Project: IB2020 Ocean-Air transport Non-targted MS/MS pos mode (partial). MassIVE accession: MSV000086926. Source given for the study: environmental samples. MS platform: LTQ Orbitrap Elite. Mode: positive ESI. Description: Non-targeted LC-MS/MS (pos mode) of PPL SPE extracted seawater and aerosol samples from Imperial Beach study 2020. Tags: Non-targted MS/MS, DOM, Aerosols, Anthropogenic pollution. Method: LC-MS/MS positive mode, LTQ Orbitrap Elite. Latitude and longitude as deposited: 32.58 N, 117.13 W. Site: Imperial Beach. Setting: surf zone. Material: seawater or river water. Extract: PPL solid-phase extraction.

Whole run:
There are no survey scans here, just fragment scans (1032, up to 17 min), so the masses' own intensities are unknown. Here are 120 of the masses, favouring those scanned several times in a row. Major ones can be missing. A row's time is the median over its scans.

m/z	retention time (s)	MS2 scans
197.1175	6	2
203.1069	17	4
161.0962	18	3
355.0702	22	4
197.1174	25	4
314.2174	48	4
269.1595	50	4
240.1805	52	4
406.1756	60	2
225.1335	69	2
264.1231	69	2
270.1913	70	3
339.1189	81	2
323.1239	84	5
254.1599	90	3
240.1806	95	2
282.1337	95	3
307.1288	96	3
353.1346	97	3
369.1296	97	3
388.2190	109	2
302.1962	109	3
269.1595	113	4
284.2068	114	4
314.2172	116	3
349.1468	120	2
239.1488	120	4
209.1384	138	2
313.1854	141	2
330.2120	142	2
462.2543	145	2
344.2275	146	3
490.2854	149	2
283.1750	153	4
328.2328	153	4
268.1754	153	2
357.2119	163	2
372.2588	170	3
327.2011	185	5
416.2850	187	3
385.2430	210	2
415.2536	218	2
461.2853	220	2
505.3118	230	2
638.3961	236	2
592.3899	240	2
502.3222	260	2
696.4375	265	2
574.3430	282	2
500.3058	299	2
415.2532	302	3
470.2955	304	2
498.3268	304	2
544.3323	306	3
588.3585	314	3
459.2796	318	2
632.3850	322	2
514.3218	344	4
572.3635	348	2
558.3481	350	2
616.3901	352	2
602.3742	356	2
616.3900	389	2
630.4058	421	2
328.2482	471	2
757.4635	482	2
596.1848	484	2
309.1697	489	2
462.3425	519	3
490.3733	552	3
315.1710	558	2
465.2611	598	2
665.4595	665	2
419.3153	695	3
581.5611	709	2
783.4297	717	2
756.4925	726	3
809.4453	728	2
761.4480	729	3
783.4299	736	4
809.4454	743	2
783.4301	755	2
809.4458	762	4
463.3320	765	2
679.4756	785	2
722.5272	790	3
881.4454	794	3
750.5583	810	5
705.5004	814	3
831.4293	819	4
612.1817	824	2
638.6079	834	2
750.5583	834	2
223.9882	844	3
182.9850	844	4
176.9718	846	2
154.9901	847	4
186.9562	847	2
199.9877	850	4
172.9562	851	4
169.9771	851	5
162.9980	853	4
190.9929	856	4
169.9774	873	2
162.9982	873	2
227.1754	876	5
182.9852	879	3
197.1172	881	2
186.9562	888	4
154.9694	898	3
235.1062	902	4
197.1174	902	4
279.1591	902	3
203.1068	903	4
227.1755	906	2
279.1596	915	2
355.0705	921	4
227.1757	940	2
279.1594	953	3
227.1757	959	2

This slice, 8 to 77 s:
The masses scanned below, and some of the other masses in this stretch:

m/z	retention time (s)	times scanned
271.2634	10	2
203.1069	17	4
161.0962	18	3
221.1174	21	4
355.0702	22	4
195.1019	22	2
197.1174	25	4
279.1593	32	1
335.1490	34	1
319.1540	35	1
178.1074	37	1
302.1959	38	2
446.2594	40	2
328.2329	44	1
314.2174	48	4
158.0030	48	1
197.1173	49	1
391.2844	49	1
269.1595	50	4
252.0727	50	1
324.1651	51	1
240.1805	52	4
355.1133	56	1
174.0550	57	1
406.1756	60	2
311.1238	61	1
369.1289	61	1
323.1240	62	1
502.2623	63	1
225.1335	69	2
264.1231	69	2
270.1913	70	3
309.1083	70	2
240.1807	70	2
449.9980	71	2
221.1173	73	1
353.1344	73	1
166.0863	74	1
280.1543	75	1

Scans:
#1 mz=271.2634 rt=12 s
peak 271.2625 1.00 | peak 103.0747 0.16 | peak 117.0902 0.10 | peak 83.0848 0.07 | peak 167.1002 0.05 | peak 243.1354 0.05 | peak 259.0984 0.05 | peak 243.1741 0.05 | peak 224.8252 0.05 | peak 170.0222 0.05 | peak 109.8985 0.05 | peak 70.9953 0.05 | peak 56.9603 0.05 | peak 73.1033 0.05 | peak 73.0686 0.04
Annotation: Likely formula C17H34O2 ([M+H]+, ion C17H35O2+).

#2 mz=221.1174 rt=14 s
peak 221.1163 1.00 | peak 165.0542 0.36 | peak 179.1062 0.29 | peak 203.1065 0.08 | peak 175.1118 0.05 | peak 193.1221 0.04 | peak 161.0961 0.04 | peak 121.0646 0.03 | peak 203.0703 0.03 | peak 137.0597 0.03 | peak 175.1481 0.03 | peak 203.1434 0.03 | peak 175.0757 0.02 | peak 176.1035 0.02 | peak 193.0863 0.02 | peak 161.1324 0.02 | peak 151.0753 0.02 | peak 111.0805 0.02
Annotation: Precursor loses H2O to 203.1065, C2H2O to 179.1062, CH2O2 to 175.1118, C4H8 to 165.0542. Likely formula C13H16O3 ([M+H]+, ion C13H17O3+). Confidence 0.78.

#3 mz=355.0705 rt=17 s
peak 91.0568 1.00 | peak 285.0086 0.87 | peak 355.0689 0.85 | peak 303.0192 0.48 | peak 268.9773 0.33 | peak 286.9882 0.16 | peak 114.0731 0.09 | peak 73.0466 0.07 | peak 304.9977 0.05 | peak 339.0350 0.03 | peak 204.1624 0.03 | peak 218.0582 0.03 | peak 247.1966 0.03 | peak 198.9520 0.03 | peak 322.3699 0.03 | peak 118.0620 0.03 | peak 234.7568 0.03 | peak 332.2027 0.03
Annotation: Reads as siloxane background ion. This scan alone may not settle the call. Confidence 0.93.

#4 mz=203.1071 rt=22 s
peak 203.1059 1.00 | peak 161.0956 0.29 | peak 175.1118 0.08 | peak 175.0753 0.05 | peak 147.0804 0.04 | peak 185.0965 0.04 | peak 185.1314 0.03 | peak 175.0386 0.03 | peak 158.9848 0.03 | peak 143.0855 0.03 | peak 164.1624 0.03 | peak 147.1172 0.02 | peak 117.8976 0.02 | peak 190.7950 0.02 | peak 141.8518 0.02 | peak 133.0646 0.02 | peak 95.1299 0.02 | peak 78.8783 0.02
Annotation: Precursor loses H2O to 185.0965, CO to 175.1118, C2H4 to 175.0753, C2H2O to 161.0956. Ion formula probably C13H15O2+. This scan alone may not settle the call. Confidence 0.90.

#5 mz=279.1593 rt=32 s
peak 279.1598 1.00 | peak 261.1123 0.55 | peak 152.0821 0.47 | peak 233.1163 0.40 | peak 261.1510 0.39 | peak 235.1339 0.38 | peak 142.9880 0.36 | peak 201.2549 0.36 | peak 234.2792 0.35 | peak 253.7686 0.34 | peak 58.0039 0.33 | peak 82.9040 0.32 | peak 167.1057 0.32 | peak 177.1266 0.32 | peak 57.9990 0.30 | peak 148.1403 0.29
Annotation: Precursor loses C2H6O to 233.1163. Ion formula probably C16H23O4+.

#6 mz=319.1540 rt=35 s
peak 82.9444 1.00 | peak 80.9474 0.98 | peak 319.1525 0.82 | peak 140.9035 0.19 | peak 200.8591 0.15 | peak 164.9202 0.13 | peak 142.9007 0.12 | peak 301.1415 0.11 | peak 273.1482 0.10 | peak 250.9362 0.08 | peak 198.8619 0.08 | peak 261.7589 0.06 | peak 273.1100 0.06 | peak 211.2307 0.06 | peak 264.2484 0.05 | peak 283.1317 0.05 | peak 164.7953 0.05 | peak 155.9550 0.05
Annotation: Precursor loses H2O to 301.1415. Ion formula probably C18H23O5+. Some main peaks are unassigned, so the spectrum may be mixed.

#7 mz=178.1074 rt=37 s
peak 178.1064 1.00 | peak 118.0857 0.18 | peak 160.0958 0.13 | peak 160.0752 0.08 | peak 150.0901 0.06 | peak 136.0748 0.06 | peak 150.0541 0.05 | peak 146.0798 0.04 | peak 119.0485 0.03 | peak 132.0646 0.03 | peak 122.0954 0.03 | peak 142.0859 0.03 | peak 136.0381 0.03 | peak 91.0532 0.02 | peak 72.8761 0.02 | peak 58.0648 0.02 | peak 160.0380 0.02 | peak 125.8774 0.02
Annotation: Precursor loses H2O to 160.0958, CH4O to 146.0798, C2H6O to 132.0646, C2H4O2 to 118.0857. Likely formula C7H15NO4 ([M+H]+, ion C7H16NO4+). Confidence 0.81.
Possible structures for C7H15NO4 [M+H]+ (probability):
CC(CO)NC(C(=O)O)C(C)O, p=0.17
CC(NCCCC(=O)O)C(O)O, p=0.07
CC(NC(C)(C)C(=O)O)C(O)O, p=0.06
CC(CC(=O)O)NC(C)C(O)O (in silico), p=0.03
something else, p=0.67

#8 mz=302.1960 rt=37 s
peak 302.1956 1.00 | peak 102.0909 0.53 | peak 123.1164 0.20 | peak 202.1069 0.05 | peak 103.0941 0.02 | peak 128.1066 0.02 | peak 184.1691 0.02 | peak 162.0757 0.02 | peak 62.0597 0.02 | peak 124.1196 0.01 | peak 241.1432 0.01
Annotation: Tentatively CC1(C)CC(OC(=O)CCC(=O)O)CC(C)(C)N1CCO or a related isomer (C15H27NO5, [M+H]+). Confidence 0.51.

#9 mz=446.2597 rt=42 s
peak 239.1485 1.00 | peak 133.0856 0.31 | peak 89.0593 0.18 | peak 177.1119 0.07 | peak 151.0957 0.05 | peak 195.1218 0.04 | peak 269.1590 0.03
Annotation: Fragments with one fitting formula: 89.0593 C4H9O2+. Often a marker: 89.0593 (polyethylene glycol unit); isomers are possible. Candidate ion formulas, none certain: C18H40NO11+ 0.66. Top candidate: [M+NH4]+ of C18H36O11.

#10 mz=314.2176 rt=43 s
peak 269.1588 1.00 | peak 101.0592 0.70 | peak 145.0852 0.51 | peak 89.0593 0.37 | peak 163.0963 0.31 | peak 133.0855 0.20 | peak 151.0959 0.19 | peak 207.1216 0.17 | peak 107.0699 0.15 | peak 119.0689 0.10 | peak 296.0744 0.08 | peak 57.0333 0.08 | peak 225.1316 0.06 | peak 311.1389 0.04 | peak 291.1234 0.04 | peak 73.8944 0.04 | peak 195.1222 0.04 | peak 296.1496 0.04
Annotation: Precursor loses C2H7N to 269.1588. Likely formula C13H28O7 ([M+NH4]+, ion C13H32NO7+). Confidence 0.86.

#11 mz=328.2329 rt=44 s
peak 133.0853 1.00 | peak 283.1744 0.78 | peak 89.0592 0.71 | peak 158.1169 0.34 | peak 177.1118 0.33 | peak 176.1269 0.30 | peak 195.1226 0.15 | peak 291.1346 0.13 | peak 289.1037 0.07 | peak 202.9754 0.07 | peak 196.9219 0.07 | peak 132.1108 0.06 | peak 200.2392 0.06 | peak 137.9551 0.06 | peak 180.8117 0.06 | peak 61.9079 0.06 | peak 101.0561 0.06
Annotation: Precursor loses C2H7N to 283.1744. Ion formula probably C14H34NO7+. Confidence 0.90. Class: Organooxygen compounds.

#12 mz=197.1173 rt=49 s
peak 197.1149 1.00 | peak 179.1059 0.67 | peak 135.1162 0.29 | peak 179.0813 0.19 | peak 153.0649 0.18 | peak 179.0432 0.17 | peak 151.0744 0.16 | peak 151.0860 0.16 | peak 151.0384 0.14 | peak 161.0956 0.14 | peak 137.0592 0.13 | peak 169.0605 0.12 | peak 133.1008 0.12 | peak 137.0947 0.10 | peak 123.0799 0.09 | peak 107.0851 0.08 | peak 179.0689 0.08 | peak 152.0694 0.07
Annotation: Precursor loses H2O to 179.1059, 2 H2O to 161.0956, C2H6O to 151.0744, C2H4O2 to 137.0947. Fragments with one fitting formula: 137.0592 C8H9O2+, 135.1162 C10H15+, 123.0799 C8H11O+, 107.0851 C8H11+. Candidate ion formulas, none certain: C11H17O3+ 0.90. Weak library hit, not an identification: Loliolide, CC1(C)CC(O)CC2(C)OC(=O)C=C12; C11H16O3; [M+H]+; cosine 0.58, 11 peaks.

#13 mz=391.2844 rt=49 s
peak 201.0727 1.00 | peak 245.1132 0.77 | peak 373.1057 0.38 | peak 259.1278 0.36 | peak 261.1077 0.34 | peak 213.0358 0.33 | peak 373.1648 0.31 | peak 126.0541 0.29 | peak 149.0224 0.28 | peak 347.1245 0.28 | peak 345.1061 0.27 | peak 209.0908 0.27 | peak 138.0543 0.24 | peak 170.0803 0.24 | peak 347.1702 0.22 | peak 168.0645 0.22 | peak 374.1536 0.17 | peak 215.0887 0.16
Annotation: Ion formula probably C24H39O4+.

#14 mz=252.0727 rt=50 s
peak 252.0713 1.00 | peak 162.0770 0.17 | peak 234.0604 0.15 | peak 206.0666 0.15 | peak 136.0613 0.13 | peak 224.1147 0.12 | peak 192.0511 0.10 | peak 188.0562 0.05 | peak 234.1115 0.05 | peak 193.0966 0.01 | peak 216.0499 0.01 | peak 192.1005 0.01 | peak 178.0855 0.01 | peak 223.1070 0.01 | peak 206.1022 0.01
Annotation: Precursor loses H2O to 234.0604, CH2O2 to 206.0666, C2H4O2 to 192.0511, CH2O2 + H2O to 188.0562. [M+H]+ of C9H9N5O4; best candidate, uncertain: 2-(9H-purin-6-ylamino)butanedioic acid, O=C(O)CC(Nc1ncnc2[nH]cnc12)C(=O)O. Confidence 0.67. Class: Carboxylic acids and derivatives.
Possible structures for C9H9N5O4 [M+H]+ (probability):
2-(9H-purin-6-ylamino)butanedioic acid, O=C(O)CC(Nc1ncnc2[nH]cnc12)C(=O)O, p=0.67
something else, p=0.33

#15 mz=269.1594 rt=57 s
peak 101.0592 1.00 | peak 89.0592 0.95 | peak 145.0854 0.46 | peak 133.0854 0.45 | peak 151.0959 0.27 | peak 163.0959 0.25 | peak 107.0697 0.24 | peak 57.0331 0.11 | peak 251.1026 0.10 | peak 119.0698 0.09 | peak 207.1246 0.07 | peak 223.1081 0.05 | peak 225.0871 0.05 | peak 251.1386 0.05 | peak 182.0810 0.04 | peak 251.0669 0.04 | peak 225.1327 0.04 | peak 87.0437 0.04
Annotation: Fragments with one fitting formula: 163.0959 C7H15O4+, 151.0959 C6H15O4+, 107.0697 C4H11O3+, 89.0592 C4H9O2+, 57.0331 C3H5O+. Often a marker: 89.0592 (polyethylene glycol unit); isomers are possible. Candidate ion formulas, none certain: C11H25O7+ 0.79. Top candidate: [M+H]+ of C11H24O7.

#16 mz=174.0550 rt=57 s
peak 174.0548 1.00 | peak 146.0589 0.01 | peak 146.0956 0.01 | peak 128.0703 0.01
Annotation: Precursor loses CO to 146.0589. Likely formula C10H7NO2 ([M+H]+, ion C10H8NO2+).

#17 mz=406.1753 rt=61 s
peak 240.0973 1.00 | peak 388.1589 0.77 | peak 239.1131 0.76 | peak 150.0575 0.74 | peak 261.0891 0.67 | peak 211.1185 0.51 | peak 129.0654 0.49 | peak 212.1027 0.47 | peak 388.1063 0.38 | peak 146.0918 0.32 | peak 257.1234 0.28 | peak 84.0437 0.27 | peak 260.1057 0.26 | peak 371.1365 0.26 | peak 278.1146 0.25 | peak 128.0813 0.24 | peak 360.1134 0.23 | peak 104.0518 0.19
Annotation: Precursor loses H2O + NH3 to 371.1365. Tentatively Gln-Gln-Met, CSCCC(NC(=O)C(CCC(N)=O)NC(=O)C(N)CCC(N)=O)C(=O)O or a related isomer (C15H27N5O6S, [M+H]+). Confidence 0.52. Class: Polypeptides.

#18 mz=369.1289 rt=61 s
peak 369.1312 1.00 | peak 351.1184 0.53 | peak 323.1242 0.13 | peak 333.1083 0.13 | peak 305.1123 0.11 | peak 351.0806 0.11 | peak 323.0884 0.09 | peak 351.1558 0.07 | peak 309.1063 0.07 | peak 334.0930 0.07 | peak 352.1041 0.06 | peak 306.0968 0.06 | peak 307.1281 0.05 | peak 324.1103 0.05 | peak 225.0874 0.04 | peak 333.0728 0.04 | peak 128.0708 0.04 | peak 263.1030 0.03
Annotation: Precursor loses H2O to 351.1184, C2H4O2 to 309.1063, CH2O2 + H2O to 305.1123.

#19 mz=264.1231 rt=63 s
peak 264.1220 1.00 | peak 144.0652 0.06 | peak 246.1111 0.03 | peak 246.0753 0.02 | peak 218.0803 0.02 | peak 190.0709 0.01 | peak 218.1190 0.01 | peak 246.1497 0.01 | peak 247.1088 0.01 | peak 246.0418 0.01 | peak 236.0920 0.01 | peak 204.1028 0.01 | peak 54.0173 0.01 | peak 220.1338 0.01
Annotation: Precursor loses H2O to 246.1111, C2H4 to 236.0920, C2H6O to 218.0803. Ion formula probably C14H18NO4+. Confidence 0.81.
Possible structures for C14H17NO4 [M+H]+ (probability):
2-morpholin-4-yl-4-oxo-4-phenylbutanoic acid, O=C(CC(C(=O)O)N1CCOCC1)c1ccccc1, p=0.10
O=C(O)C1CCCN1C(Cc1ccccc1)C(=O)O, p=0.03
something else, p=0.87

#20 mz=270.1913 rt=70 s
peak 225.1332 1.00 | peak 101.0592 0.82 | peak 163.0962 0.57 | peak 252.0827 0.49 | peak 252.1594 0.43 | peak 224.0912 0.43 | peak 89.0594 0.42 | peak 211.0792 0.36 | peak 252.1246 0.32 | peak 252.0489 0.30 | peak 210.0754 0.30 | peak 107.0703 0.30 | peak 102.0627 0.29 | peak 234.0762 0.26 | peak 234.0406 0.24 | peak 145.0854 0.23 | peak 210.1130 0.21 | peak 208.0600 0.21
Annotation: Precursor loses C2H7N to 225.1332. Fragments with one fitting formula: 107.0703 C4H11O3+.

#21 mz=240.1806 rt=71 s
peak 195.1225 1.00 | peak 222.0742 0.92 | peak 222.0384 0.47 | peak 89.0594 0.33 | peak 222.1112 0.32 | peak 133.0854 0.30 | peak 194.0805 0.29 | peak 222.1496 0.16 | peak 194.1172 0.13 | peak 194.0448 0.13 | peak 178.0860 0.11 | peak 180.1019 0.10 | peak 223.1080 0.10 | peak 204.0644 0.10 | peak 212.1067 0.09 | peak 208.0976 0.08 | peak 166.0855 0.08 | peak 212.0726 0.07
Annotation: Precursor loses C2H7N to 195.1225. [M+NH4]+ of C10H22O5; best candidate, uncertain: 3,6,9,12-Tetraoxatetradecan-1-ol, CCOCCOCCOCCOCCO.

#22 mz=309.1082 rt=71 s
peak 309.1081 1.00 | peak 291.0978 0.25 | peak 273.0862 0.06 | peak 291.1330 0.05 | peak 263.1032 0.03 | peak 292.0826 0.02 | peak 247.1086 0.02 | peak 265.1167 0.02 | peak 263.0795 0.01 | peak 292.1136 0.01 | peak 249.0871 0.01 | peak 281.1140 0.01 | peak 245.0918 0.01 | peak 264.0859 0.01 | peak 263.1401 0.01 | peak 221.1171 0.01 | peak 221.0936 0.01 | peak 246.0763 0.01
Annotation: Precursor loses H2O to 291.0978, 2 H2O to 273.0862. Ion formula C14H17N2O6+; adduct and structure open.

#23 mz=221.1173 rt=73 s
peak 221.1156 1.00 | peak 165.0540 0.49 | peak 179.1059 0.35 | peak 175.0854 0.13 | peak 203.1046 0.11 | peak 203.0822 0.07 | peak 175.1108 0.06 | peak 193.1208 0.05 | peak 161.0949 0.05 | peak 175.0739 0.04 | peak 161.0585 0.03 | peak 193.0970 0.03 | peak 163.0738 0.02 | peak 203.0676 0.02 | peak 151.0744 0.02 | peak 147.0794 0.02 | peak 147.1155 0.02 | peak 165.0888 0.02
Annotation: Precursor loses C2H2O to 179.1059, CH2O2 to 175.1108, C4H8 to 165.0540. Ion formula probably C13H17O3+. Confidence 0.70.

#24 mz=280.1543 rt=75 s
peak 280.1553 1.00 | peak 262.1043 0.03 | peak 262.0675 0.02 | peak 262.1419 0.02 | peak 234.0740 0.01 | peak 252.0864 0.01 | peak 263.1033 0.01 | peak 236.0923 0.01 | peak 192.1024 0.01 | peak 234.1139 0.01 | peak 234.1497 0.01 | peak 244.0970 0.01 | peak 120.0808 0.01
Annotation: Precursor loses H2O to 262.1419. Fragments with one fitting formula: 120.0808 C8H10N+. Often a marker: 120.0808 (phenylalanine immonium); isomers are possible.

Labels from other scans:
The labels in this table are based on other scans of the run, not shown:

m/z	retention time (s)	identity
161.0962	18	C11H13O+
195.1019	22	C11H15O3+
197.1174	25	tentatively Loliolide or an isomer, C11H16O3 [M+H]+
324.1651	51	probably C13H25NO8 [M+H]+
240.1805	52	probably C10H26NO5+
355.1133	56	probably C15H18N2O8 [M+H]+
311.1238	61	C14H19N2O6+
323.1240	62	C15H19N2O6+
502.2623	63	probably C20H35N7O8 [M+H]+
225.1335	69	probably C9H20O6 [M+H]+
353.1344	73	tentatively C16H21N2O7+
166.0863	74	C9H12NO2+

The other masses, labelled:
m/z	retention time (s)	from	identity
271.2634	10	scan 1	probably C17H34O2 [M+H]+
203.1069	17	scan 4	tentatively C13H15O2+
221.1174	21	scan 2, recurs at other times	probably C13H16O3 [M+H]+ (perhaps background, or a peak's tail)
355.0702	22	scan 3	probably a siloxane background ion
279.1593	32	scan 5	tentatively C16H23O4+
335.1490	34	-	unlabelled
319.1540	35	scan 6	tentatively C18H23O5+ (the spectrum may be mixed)
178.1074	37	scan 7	probably C7H15NO4 [M+H]+
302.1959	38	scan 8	tentatively CC1(C)CC(OC(=O)CCC(=O)O)CC(C)(C)N1CCO or an isomer, C15H27NO5 [M+H]+, usually a lab contaminant
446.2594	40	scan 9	unlabelled
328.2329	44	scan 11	tentatively C14H34NO7+
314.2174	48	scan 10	probably C13H28O7 [M+NH4]+
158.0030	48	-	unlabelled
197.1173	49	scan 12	unlabelled
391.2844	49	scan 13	tentatively C24H39O4+
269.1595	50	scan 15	unlabelled
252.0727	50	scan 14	tentatively 2-(9H-purin-6-ylamino)butanedioic acid, C9H9N5O4 [M+H]+
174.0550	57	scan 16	probably C10H7NO2 [M+H]+
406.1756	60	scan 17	tentatively Gln-Gln-Met or an isomer, C15H27N5O6S [M+H]+
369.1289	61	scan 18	unlabelled
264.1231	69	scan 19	tentatively C14H18NO4+
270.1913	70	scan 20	unlabelled
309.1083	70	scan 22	probably C14H17N2O6+
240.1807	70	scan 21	tentatively 3,6,9,12-Tetraoxatetradecan-1-ol, C10H22O5 [M+NH4]+, usually a lab contaminant
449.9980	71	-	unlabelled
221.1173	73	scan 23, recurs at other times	tentatively C13H17O3+ (perhaps background, or a peak's tail)
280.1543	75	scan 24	unlabelled